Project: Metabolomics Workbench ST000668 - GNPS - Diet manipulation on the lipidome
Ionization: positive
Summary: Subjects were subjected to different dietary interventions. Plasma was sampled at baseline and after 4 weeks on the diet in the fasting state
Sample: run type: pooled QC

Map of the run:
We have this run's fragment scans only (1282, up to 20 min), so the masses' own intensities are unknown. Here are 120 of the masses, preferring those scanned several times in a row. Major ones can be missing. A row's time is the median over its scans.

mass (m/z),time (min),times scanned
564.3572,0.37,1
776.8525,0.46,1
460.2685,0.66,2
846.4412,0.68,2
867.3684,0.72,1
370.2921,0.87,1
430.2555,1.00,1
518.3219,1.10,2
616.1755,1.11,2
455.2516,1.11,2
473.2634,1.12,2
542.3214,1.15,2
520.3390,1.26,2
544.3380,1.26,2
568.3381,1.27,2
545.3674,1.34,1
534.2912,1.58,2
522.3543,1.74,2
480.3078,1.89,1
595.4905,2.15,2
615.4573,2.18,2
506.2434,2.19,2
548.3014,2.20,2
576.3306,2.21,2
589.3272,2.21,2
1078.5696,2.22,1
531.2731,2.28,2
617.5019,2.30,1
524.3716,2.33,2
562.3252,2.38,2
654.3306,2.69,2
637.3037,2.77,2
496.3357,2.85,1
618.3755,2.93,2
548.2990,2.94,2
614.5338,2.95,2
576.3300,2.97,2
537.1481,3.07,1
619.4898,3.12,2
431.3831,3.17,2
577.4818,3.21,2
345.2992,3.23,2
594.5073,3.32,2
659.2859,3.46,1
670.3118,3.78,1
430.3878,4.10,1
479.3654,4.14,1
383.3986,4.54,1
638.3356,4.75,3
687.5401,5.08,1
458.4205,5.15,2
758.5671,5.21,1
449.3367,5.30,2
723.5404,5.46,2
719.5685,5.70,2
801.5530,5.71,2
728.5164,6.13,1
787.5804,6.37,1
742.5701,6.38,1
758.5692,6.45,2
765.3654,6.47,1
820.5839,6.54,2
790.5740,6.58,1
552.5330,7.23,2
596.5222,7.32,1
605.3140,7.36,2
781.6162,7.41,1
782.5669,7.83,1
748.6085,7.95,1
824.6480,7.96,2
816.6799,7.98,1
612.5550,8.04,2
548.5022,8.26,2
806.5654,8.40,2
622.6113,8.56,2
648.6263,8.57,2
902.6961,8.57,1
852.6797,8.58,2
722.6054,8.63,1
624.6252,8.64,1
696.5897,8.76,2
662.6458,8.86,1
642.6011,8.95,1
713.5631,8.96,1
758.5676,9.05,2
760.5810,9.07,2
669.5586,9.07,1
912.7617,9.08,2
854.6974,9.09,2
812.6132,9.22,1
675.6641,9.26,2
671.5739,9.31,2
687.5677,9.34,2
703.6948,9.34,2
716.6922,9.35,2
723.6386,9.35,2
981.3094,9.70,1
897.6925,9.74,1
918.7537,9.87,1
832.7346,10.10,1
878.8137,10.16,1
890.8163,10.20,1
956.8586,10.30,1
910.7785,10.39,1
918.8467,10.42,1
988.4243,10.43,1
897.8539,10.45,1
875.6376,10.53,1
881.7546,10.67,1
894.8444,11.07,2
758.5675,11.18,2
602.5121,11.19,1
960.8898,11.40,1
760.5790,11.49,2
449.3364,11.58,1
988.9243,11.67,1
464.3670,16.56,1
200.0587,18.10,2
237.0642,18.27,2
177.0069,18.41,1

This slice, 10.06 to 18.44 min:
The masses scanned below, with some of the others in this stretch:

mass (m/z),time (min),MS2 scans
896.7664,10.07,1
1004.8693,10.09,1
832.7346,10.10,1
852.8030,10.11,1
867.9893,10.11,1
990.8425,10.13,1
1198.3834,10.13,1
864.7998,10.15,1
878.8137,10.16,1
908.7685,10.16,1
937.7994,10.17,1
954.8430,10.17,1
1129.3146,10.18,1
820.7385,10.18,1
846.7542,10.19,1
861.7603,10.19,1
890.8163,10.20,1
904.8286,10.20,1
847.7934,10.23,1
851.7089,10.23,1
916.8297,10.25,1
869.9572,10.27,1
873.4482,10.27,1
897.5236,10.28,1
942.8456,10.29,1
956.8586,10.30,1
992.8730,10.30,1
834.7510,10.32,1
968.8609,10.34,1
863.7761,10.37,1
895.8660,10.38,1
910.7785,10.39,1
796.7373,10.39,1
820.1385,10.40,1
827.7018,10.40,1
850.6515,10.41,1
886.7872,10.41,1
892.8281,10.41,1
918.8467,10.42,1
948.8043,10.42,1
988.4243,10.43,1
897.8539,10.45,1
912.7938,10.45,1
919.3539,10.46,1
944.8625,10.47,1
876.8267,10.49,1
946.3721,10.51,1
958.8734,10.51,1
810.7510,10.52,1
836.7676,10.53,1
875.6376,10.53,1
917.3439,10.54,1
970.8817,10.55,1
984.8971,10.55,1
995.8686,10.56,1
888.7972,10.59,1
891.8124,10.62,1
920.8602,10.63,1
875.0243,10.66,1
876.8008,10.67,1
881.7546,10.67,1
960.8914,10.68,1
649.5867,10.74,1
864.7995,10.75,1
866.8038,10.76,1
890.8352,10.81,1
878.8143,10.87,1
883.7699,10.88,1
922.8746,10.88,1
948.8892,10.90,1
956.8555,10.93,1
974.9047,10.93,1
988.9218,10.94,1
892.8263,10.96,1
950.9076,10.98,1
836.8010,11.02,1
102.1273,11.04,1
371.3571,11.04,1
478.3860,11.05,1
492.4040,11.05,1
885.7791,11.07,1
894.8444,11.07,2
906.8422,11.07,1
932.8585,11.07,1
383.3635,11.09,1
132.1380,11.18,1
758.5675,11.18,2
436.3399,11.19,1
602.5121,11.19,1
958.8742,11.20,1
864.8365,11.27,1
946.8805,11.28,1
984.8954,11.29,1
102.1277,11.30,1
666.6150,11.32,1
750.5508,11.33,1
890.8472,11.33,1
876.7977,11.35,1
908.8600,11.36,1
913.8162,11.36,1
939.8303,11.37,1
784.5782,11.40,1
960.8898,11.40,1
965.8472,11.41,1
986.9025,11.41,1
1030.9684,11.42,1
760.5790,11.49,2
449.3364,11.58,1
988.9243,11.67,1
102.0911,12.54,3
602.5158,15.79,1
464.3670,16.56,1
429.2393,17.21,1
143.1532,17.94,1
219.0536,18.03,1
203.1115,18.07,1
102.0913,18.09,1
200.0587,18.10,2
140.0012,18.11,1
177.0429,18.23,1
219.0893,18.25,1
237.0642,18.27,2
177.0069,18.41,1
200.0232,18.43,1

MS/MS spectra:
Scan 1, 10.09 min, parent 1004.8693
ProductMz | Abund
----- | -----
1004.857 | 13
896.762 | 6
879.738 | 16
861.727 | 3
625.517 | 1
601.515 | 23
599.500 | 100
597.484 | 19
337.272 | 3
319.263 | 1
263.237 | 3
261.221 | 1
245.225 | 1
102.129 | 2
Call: Ion formula probably C65H114NO6+.
Peak formulas, by exact mass:
  1004.857 precursor
  896.762 C57H102NO6+
  879.738 C57H99O6+
  601.515 C39H69O4+
  599.500 C39H67O4+
  597.484 C39H65O4+

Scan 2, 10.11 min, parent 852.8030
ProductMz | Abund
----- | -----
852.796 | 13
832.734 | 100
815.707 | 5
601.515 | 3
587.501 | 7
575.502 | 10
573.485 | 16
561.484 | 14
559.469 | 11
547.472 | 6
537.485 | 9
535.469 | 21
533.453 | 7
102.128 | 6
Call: Ion formula probably C53H106NO6+. Some main peaks are unassigned, so the spectrum may be mixed.

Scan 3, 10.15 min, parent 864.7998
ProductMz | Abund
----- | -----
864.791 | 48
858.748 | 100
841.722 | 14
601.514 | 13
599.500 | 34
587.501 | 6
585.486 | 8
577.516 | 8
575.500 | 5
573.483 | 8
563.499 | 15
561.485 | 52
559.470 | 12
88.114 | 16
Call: Ion formula probably C54H106NO6+. This scan alone may not settle the call. Some main peaks are unassigned, so the spectrum may be mixed.

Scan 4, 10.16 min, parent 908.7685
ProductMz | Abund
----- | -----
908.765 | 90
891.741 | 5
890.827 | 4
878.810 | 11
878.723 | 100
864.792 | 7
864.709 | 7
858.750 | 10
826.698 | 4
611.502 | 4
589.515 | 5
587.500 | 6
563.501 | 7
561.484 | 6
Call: Ion formula probably C58H102NO6+.
Peak formulas, by exact mass:
  908.765 precursor
  891.741 C58H99O6+ loss of NH3
  878.723 C56H96NO6+ loss of C2H6
  864.709 C55H94NO6+ loss of C3H8
  858.750 C54H100NO6+ loss of C4H2
  589.515 C38H69O4+
  587.500 C38H67O4+
  563.501 C36H67O4+
  561.484 C36H65O4+

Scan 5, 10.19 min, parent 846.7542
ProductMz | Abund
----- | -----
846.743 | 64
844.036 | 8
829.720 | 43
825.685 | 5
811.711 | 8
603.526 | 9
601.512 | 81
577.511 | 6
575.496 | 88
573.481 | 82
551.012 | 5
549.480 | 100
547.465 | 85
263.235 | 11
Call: Ion formula probably C53H100NO6+. This ion alone may not settle the call.

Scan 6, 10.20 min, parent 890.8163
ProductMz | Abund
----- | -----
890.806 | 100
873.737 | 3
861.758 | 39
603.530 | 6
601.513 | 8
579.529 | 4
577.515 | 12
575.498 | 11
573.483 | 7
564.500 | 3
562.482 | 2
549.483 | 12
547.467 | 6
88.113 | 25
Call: Ion formula probably C56H108NO6+.
Peak formulas, by exact mass:
  890.806 precursor
  603.530 C39H71O4+
  577.515 C37H69O4+
  575.498 C37H67O4+
  564.500 C35H66NO4+
  562.482 C35H64NO4+
  549.483 C35H65O4+
  547.467 C35H63O4+

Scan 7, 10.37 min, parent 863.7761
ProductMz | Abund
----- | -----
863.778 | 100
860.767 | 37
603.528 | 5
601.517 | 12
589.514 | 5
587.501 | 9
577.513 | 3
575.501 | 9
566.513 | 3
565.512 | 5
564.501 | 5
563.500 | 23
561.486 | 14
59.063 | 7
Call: Ion formula probably C53H103N2O6+. This ion alone may not settle the call.
Peak formulas, by exact mass:
  863.778 precursor
  603.528 C34H71N2O6+
  601.517 C34H69N2O6+
  587.501 C33H67N2O6+
  577.513 C32H69N2O6+
  566.513 C35H68NO4+

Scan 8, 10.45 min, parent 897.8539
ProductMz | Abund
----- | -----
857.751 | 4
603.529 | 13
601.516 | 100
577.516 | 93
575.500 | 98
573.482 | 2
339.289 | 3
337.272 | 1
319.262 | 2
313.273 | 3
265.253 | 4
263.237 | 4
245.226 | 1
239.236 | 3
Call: Ion formula probably C55H113N2O6+. This ion alone may not settle the call.
Peak formulas, by exact mass:
  603.529 C34H71N2O6+
  601.516 C34H69N2O6+
  577.516 C32H69N2O6+
  575.500 C32H67N2O6+

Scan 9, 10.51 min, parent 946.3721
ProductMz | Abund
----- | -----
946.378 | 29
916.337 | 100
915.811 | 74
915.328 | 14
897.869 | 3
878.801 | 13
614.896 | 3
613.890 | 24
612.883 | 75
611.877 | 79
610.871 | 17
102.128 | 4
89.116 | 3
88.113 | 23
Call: Neutral losses: CH5N to 915.328. Small ions: 88.113 C5H14N+.

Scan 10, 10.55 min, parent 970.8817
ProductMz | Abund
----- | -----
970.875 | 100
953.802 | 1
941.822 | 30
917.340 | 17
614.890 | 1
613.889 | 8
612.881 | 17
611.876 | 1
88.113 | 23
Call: Ion formula probably C62H116NO6+. This scan alone may not settle the call.

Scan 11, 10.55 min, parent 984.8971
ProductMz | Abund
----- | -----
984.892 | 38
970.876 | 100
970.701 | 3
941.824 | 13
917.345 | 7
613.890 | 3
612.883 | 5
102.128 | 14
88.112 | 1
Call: Ion formula probably C63H118NO6+.
Peak formulas, by exact mass:
  984.892 precursor
  970.876 C62H116NO6+ loss of CH2

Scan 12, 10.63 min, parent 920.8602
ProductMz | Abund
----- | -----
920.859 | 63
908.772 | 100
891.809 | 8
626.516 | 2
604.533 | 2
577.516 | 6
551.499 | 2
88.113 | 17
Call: Ion formula probably C58H114NO6+. Some main peaks are unassigned, so the spectrum may be mixed.

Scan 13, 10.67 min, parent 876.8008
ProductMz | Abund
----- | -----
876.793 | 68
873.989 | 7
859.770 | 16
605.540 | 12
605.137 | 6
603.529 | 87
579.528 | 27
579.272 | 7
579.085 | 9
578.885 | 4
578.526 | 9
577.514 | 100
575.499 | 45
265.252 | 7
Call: [M+NH4]+ of TG 52:2, C55H102O6 (rule-based lipid annotation). Only the total of carbons and double bonds is known.
Peak formulas, by exact mass:
  876.793 precursor
  859.770 C55H103O6+ loss of NH3
  605.540 C38H71NO4+•
  603.529 C39H71O4+
  577.514 C37H69O4+
  575.499 C37H67O4+
  265.252 C18H33O+

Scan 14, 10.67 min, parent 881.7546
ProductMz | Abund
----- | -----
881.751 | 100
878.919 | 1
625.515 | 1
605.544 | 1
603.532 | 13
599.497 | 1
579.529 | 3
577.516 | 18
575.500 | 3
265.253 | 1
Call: Comes out with scan 13, and together they fit one molecule, C55H102O6, as [M+NH4]+ there and [M+Na]+ here. So this ion is probably C55H102NaO6+.
Peak formulas, by exact mass:
  881.751 precursor
  625.515 C39H70NaO4+
  599.497 C37H68NaO4+
  579.529 C35H72NaO4+

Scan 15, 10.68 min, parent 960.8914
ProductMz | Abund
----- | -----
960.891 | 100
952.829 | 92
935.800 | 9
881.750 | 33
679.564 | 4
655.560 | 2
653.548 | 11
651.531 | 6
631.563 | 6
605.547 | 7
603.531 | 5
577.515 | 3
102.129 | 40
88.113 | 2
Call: Ion formula probably C61H118NO6+.

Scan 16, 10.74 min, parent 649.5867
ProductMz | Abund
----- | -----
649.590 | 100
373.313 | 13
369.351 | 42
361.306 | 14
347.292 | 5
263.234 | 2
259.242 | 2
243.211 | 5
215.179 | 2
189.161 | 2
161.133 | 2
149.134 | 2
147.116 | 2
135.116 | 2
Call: A weak lead: CE 18:2, C45H76O2, [M+H]+.
Peak formulas, by exact mass:
  649.590 precursor
  369.351 C27H45+
  347.292 C23H39O2+
  259.242 C19H31+
  243.211 C18H27+
  215.179 C16H23+
  161.133 C12H17+
  147.116 C11H15+
  135.116 C10H15+

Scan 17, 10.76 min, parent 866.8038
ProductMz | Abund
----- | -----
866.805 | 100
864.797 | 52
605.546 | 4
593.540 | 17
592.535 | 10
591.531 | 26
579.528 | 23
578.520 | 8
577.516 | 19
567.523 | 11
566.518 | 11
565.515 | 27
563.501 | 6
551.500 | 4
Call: The ion is C54H106NO6+. Likely class: Glycerolipids. What was isolated is the M+2 isotope of that ion.

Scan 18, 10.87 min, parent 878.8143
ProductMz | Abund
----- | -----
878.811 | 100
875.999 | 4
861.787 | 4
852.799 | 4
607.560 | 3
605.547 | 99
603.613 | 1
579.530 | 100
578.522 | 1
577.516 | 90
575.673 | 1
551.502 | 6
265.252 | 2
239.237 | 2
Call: triacylglycerol; TG 52:1; C55H104O6; [M+NH4]+.
Peak formulas, by exact mass:
  878.811 precursor
  605.547 C39H73O4+
  579.530 C37H71O4+
  577.516 C37H69O4+
  551.502 C35H67O4+

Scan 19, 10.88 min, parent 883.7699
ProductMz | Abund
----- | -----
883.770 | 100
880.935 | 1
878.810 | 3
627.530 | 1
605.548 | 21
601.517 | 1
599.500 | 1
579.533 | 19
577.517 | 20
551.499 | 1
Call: Elutes with scan 18, and the two masses fit one molecule, C55H104O6, as [M+NH4]+ there and [M+Na]+ here. The ion is then C55H104NaO6+.

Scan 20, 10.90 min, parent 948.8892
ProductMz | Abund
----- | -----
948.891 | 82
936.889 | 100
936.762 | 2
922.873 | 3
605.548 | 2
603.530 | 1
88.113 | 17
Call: The ion is C60H118NO6+. Likely class: Glycerolipids. This scan alone may not settle the call.

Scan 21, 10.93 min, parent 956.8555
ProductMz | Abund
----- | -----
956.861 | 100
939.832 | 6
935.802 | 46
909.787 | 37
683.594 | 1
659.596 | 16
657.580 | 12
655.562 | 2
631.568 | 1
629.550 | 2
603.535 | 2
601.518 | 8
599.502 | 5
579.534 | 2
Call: The ion is C61H114NO6+.

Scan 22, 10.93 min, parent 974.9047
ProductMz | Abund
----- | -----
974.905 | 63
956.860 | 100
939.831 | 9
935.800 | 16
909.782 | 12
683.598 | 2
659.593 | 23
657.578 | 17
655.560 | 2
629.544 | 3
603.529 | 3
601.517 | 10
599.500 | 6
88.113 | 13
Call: Ion formula probably C62H120NO6+. Some main peaks are unassigned, so the spectrum may be mixed.

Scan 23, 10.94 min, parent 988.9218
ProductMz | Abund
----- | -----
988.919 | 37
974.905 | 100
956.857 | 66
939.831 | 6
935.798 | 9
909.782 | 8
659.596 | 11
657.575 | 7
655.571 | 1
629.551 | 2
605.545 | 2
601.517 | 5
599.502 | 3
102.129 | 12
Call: Ion formula probably C63H122NO6+.
Peak formulas, by exact mass:
  988.919 precursor
  974.905 C62H120NO6+ loss of CH2
  659.596 C43H79O4+

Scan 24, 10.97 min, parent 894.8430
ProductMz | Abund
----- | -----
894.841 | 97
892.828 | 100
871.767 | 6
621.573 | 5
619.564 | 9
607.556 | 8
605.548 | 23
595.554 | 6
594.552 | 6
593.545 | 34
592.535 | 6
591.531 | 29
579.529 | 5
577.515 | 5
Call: The ion is C56H112NO6+.

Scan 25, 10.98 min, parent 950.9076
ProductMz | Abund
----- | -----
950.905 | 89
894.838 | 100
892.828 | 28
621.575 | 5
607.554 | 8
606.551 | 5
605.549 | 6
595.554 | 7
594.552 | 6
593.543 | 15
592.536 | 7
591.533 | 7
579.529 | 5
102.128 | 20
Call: Ion formula probably C60H120NO6+. This scan alone may not settle the call.

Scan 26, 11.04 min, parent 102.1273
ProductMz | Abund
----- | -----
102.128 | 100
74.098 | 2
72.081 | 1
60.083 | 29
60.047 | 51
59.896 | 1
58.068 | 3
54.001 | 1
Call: Ion formula probably C6H16N+. Possibly formed in the source.

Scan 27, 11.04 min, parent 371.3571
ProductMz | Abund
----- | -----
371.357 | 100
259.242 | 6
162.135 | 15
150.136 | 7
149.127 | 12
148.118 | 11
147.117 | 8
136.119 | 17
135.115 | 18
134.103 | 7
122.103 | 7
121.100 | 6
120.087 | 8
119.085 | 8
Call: Small ions: 149.127 C6H17N2O2+, 147.117 C11H15+.

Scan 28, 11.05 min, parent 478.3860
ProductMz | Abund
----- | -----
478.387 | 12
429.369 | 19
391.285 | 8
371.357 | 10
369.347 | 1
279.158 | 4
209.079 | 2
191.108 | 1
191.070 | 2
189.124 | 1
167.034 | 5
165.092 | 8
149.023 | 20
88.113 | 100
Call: Ion formula probably C29H52NO4+. This scan alone may not settle the call.
Peak formulas, by exact mass:
  478.387 precursor
  391.285 C24H39O4+ loss of C5H13N
  279.158 C16H23O4+
  167.034 C8H7O4+
  165.092 C10H13O2+
  149.023 C8H5O3+
  88.113 C5H14N+

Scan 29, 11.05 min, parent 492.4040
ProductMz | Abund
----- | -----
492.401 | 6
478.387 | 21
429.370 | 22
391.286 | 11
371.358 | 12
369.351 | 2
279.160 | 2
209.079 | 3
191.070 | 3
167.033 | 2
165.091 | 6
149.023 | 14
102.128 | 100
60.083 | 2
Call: Ion formula probably C30H54NO4+. This scan alone may not settle the call.
Peak formulas, by exact mass:
  492.401 precursor
  478.387 C29H52NO4+ loss of CH2
  429.370 C29H49O2+ loss of CH5NO2
  391.286 C24H39O4+
  165.091 C10H13O2+
  149.023 C8H5O3+
  102.128 C6H16N+

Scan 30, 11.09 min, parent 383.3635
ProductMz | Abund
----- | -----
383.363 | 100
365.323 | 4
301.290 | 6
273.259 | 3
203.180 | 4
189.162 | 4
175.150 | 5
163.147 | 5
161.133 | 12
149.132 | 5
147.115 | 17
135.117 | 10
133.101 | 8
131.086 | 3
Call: Ion formula probably C28H47+. Likely class: Steroids and steroid derivatives.
Peak formulas, by exact mass:
  383.363 precursor
  301.290 C22H37+ loss of C6H10
  203.180 C15H23+
  163.147 C12H19+
  161.133 C12H17+
  149.132 C11H17+
  147.115 C11H15+
  135.117 C10H15+
  133.101 C10H13+
  131.086 C10H11+
Chance of each structure:
  Campesterol, CC(C)C(C)CCC(C)C1CCC2C3CC=C4CC(O)CCC4(C)C3CCC12C as [M+H-H2O]+ (10%)
  6alpha-hydroxycampestanol, CC(C)C(C)CCC(C)C1CCC2C3CC(O)C4CC(O)CCC4(C)C3CCC12C as [M+H-2H2O]+ (10%)
  C=C1CCC2(C)C(=CCC3C2CCC2(C)C(C(C)CCCC(C)C)CCC32)C1 as [M+H]+ (5%)
  CC(C)CCCCC(C)C1CCC2C3CC=C4CC(O)CCC4(C)C3CCC12C as [M+H-H2O]+ (in silico) (4%)
  CC(CCCC(C)(C)C)C1CCC2C3CC=C4CC(O)CCC4(C)C3CCC12C as [M+H-H2O]+ (4%)
  other (67%)

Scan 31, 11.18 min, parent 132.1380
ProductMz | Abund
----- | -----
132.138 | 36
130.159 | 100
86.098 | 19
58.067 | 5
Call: Ion formula probably C7H18NO+. This scan alone may not settle the call. Some main peaks are unassigned, so the spectrum may be mixed.

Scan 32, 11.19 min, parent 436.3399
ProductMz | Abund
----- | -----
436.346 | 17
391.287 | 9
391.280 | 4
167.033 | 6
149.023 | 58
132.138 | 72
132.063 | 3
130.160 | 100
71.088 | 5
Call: The ion is C26H46NO4+. Likely class: Benzene and substituted derivatives. This scan alone may not settle the call.
Peak formulas, by exact mass:
  436.346 precursor
  167.033 C8H7O4+
  149.023 C8H5O3+

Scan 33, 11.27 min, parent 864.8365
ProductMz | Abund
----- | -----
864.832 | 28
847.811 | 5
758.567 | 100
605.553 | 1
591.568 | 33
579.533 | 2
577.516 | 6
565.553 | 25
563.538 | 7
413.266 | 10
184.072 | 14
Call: The ion is C55H110NO5+.

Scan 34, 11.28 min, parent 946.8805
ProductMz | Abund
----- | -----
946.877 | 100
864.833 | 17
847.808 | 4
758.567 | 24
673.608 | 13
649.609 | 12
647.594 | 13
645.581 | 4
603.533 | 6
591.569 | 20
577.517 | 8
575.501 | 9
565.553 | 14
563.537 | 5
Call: The ion is C60H116NO6+. Likely class: Glycerolipids.
Peak formulas, by exact mass:
  946.877 precursor
  864.833 C55H110NO5+ loss of C5H6O
  847.808 C55H107O5+ loss of C5H9NO
  673.608 C44H81O4+
  649.609 C42H81O4+
  647.594 C42H79O4+
  645.581 C42H77O4+
  603.533 C39H71O4+
  591.569 C39H75O3+
  577.517 C37H69O4+
  575.501 C37H67O4+
  565.553 C37H73O3+
  563.537 C37H71O3+

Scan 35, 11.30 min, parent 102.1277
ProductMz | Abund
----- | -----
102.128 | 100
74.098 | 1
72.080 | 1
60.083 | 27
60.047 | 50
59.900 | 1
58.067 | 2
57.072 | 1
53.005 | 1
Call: Ion formula probably C6H16N+.

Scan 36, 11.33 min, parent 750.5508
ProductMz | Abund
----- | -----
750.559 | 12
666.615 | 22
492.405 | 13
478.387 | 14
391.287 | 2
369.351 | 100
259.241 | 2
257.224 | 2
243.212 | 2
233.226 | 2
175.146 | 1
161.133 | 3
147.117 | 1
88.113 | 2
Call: Tentative formulas, best first: C43H76NO9+, score 0.55. If right, neutral C43H75NO9, [M+H]+. If C43H76NO9+: peaks explained: 492.405 C30H54NO4+, 478.387 C29H52NO4+, 369.351 C27H45+.

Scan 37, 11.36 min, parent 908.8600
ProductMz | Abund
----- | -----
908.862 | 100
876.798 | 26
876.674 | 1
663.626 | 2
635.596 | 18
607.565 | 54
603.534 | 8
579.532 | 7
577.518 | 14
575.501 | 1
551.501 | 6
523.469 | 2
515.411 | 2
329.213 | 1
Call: Level 3: TG 54:0 | C57H110O6 | [M+NH4]+.
Peak formulas, by exact mass:
  908.862 precursor
  635.596 C41H79O4+
  607.565 C39H75O4+
  579.532 C37H71O4+
  551.501 C35H67O4+

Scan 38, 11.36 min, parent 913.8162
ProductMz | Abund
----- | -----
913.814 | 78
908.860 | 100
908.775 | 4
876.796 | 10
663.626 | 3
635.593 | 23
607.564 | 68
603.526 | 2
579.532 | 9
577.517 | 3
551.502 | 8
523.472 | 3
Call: Elutes with scan 37, and together they fit one molecule, C57H110O6, as [M+NH4]+ there and [M+Na]+ here. That would make the ion C57H110NaO6+.

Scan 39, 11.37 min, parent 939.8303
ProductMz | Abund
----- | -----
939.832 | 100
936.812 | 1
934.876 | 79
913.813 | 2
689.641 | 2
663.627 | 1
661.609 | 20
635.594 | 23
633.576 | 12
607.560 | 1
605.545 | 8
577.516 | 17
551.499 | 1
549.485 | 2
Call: The ion is C59H112NaO6+. This ion alone may not settle the call.

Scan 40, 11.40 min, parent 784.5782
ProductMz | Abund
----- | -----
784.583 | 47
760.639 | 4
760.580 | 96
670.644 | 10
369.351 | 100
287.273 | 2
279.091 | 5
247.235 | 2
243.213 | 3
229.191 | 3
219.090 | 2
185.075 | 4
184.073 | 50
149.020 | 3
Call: A weak lead: PC 36:3, C44H82NO8P, [M+H]+.
Peak formulas, by exact mass:
  784.583 precursor
  369.351 C27H45+
  184.073 C5H15NO4P+

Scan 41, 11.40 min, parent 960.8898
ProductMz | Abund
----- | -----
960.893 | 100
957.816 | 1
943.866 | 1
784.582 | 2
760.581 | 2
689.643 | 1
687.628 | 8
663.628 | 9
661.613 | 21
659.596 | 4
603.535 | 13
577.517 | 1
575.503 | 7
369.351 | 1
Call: triacylglycerol; TG 58:2; C61H114O6; [M+NH4]+.
Peak formulas, by exact mass:
  960.893 precursor
  687.628 C45H83O4+
  663.628 C43H83O4+
  661.613 C43H81O4+
  659.596 C43H79O4+
  603.535 C39H71O4+
  577.517 C37H69O4+
  575.503 C37H67O4+
  369.351 C27H45+

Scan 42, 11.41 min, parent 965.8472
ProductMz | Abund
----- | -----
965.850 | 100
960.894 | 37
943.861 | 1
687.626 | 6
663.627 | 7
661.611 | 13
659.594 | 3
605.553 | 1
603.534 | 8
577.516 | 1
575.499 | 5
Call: Appears at about the same time as scan 41, and the two masses fit one molecule, C61H114O6, as [M+NH4]+ there and [M+Na]+ here. That would make the ion C61H114NaO6+.

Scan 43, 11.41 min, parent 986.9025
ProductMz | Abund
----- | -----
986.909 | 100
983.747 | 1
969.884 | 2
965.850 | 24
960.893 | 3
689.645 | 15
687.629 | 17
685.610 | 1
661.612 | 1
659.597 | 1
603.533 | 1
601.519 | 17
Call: The ion is C63H120NO6+. Likely class: Glycerolipids.
Peak formulas, by exact mass:
  986.909 precursor
  969.884 C63H117O6+ loss of NH3
  960.893 C61H118NO6+ loss of C2H2
  689.645 C45H85O4+
  687.629 C45H83O4+
  603.533 C39H71O4+
  601.519 C39H69O4+

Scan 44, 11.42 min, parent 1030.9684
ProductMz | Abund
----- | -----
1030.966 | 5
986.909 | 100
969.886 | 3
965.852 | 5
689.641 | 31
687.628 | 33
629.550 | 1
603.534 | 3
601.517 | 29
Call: Ion formula probably C66H128NO6+. Likely class: Glycerolipids.
Peak formulas, by exact mass:
  1030.966 precursor
  986.909 C63H120NO6+ loss of C3H8
  689.641 C45H85O4+
  687.628 C45H83O4+

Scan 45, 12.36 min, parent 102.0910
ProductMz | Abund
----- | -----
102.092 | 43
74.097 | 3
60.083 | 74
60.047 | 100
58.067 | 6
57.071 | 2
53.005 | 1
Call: Ion formula probably C5H12NO+.

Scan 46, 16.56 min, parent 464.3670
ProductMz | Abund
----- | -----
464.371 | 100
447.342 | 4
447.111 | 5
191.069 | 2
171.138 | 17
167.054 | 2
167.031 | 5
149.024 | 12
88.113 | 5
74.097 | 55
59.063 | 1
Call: Small ions: 88.113 C5H14N+, 74.097 C4H12N+. Tentative formulas, best first: C23H50N3O6+, score 0.15.

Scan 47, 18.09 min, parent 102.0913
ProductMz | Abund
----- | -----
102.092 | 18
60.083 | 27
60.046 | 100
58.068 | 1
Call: Ion formula probably C5H12NO+. Some main peaks are unassigned, so the spectrum may be mixed.

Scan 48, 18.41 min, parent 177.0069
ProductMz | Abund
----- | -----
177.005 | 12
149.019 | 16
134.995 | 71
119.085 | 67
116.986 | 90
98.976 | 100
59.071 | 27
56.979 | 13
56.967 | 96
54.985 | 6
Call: Likely calcium adduct ion: CaC4H9O5+.

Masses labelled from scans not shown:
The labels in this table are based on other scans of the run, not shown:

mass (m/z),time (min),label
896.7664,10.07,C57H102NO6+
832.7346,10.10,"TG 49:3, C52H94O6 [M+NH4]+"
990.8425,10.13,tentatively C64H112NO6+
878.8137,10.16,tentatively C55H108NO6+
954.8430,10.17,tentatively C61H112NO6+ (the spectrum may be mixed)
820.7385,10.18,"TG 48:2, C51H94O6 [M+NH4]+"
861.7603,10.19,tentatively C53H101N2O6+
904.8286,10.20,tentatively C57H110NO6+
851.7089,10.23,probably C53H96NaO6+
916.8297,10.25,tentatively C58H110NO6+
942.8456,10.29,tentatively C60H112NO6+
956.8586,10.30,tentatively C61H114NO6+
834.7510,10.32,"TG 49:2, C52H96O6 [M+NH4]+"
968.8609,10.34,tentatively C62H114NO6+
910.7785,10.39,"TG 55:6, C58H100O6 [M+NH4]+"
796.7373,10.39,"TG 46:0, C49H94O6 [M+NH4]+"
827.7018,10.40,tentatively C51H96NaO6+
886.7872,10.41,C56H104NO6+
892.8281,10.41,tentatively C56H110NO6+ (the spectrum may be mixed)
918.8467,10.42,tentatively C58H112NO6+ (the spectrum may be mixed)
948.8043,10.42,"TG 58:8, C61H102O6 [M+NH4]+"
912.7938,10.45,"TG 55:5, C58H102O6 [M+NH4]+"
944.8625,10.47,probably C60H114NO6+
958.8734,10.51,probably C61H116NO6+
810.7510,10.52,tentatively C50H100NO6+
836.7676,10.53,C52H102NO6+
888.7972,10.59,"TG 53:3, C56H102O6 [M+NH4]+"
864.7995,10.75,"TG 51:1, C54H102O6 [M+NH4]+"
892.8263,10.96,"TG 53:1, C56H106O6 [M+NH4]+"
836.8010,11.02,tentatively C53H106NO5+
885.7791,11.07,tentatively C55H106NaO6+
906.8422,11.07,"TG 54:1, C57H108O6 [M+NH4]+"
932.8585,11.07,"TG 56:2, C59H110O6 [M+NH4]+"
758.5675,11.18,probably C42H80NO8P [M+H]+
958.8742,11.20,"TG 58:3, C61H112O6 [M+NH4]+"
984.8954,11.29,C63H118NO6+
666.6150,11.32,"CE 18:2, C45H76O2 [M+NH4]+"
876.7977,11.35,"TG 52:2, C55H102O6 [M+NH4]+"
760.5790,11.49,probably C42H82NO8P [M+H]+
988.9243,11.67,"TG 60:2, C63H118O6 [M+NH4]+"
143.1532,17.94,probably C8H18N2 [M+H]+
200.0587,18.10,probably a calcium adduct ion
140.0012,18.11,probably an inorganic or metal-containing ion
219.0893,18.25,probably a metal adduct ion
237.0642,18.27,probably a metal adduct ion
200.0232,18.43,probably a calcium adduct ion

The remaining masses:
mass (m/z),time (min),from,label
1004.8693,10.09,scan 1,tentatively C65H114NO6+
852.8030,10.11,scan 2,tentatively C53H106NO6+ (the spectrum may be mixed)
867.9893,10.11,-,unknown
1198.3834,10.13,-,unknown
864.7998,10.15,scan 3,tentatively C54H106NO6+ (the spectrum may be mixed)
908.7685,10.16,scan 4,tentatively C58H102NO6+
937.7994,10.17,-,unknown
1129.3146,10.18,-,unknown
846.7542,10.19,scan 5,tentatively C53H100NO6+
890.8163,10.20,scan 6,tentatively C56H108NO6+
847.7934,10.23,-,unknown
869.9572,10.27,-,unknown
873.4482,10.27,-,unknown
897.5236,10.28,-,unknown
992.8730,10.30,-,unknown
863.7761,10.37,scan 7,tentatively C53H103N2O6+
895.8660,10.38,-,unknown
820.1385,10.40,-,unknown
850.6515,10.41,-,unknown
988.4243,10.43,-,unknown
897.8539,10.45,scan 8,tentatively C55H113N2O6+
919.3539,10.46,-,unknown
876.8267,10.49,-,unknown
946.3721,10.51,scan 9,unknown
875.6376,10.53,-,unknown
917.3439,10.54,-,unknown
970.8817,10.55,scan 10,tentatively C62H116NO6+
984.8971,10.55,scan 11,tentatively C63H118NO6+
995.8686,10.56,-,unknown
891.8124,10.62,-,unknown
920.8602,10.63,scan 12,tentatively C58H114NO6+ (the spectrum may be mixed)
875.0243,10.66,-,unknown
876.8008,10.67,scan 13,"TG 52:2, C55H102O6 [M+NH4]+"
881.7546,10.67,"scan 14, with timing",probably [M+Na]+ of the molecule that gives 876.8008 (TG 52:2)
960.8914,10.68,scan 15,tentatively C61H118NO6+
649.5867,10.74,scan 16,"tentatively CE 18:2, C45H76O2 [M+H]+"
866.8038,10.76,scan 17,perhaps an isotope peak of C54H106NO6+
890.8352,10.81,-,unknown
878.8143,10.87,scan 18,"TG 52:1, C55H104O6 [M+NH4]+"
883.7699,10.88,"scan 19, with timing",probably [M+Na]+ of the molecule that gives 878.8143 (TG 52:1)
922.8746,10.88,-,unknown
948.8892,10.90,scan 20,probably C60H118NO6+
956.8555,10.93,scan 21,probably C61H114NO6+
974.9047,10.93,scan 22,tentatively C62H120NO6+ (the spectrum may be mixed)
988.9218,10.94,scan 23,tentatively C63H122NO6+
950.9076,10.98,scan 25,tentatively C60H120NO6+
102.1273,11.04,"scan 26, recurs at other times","tentatively C6H16N+ (perhaps background, or a peak's tail)"
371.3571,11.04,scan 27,unknown
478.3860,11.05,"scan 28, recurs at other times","tentatively C29H52NO4+ (perhaps background, or a peak's tail)"
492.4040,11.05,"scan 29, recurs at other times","tentatively C30H54NO4+ (perhaps background, or a peak's tail)"
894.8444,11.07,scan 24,probably C56H112NO6+
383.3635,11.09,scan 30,tentatively C28H47+
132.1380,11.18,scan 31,tentatively C7H18NO+ (the spectrum may be mixed)
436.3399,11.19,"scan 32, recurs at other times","probably C26H46NO4+ (perhaps background, or a peak's tail)"
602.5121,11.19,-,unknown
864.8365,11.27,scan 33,probably C55H110NO5+
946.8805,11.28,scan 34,C60H116NO6+
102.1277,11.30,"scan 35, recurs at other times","tentatively C6H16N+ (perhaps background, or a peak's tail)"
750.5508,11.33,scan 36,unknown
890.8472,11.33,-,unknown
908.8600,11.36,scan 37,"TG 54:0, C57H110O6 [M+NH4]+"
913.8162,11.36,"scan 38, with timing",probably [M+Na]+ of the molecule that gives 908.8600 (TG 54:0)
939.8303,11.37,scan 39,probably C59H112NaO6+
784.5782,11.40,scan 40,"tentatively PC 36:3, C44H82NO8P [M+H]+"
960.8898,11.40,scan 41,"TG 58:2, C61H114O6 [M+NH4]+"
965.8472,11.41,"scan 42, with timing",probably [M+Na]+ of the molecule that gives 960.8898 (TG 58:2)
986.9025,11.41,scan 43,C63H120NO6+
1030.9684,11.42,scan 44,tentatively C66H128NO6+
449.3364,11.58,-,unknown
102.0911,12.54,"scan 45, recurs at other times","tentatively C5H12NO+ (perhaps background, or a peak's tail)"
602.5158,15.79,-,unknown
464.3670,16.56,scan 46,unknown
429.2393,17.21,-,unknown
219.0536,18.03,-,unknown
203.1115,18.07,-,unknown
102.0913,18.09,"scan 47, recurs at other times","tentatively C5H12NO+ (the spectrum may be mixed) (perhaps background, or a peak's tail)"
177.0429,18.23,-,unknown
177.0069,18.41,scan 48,probably a calcium adduct ion

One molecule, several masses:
- At 10.67 min, 2 masses probably come from one molecule, TG 52:2 (C55H102O6): 876.8008 [M+NH4]+ and 881.7546 [M+Na]+.
- At 10.87 min, 2 masses probably come from one molecule, TG 52:1 (C55H104O6): 878.8143 [M+NH4]+ and 883.7699 [M+Na]+.
- At 11.36 min, 2 masses probably come from one molecule, TG 54:0 (C57H110O6): 908.8600 [M+NH4]+ and 913.8162 [M+Na]+.
- At 11.40 min, 2 masses probably come from one molecule, TG 58:2 (C61H114O6): 960.8898 [M+NH4]+ and 965.8472 [M+Na]+.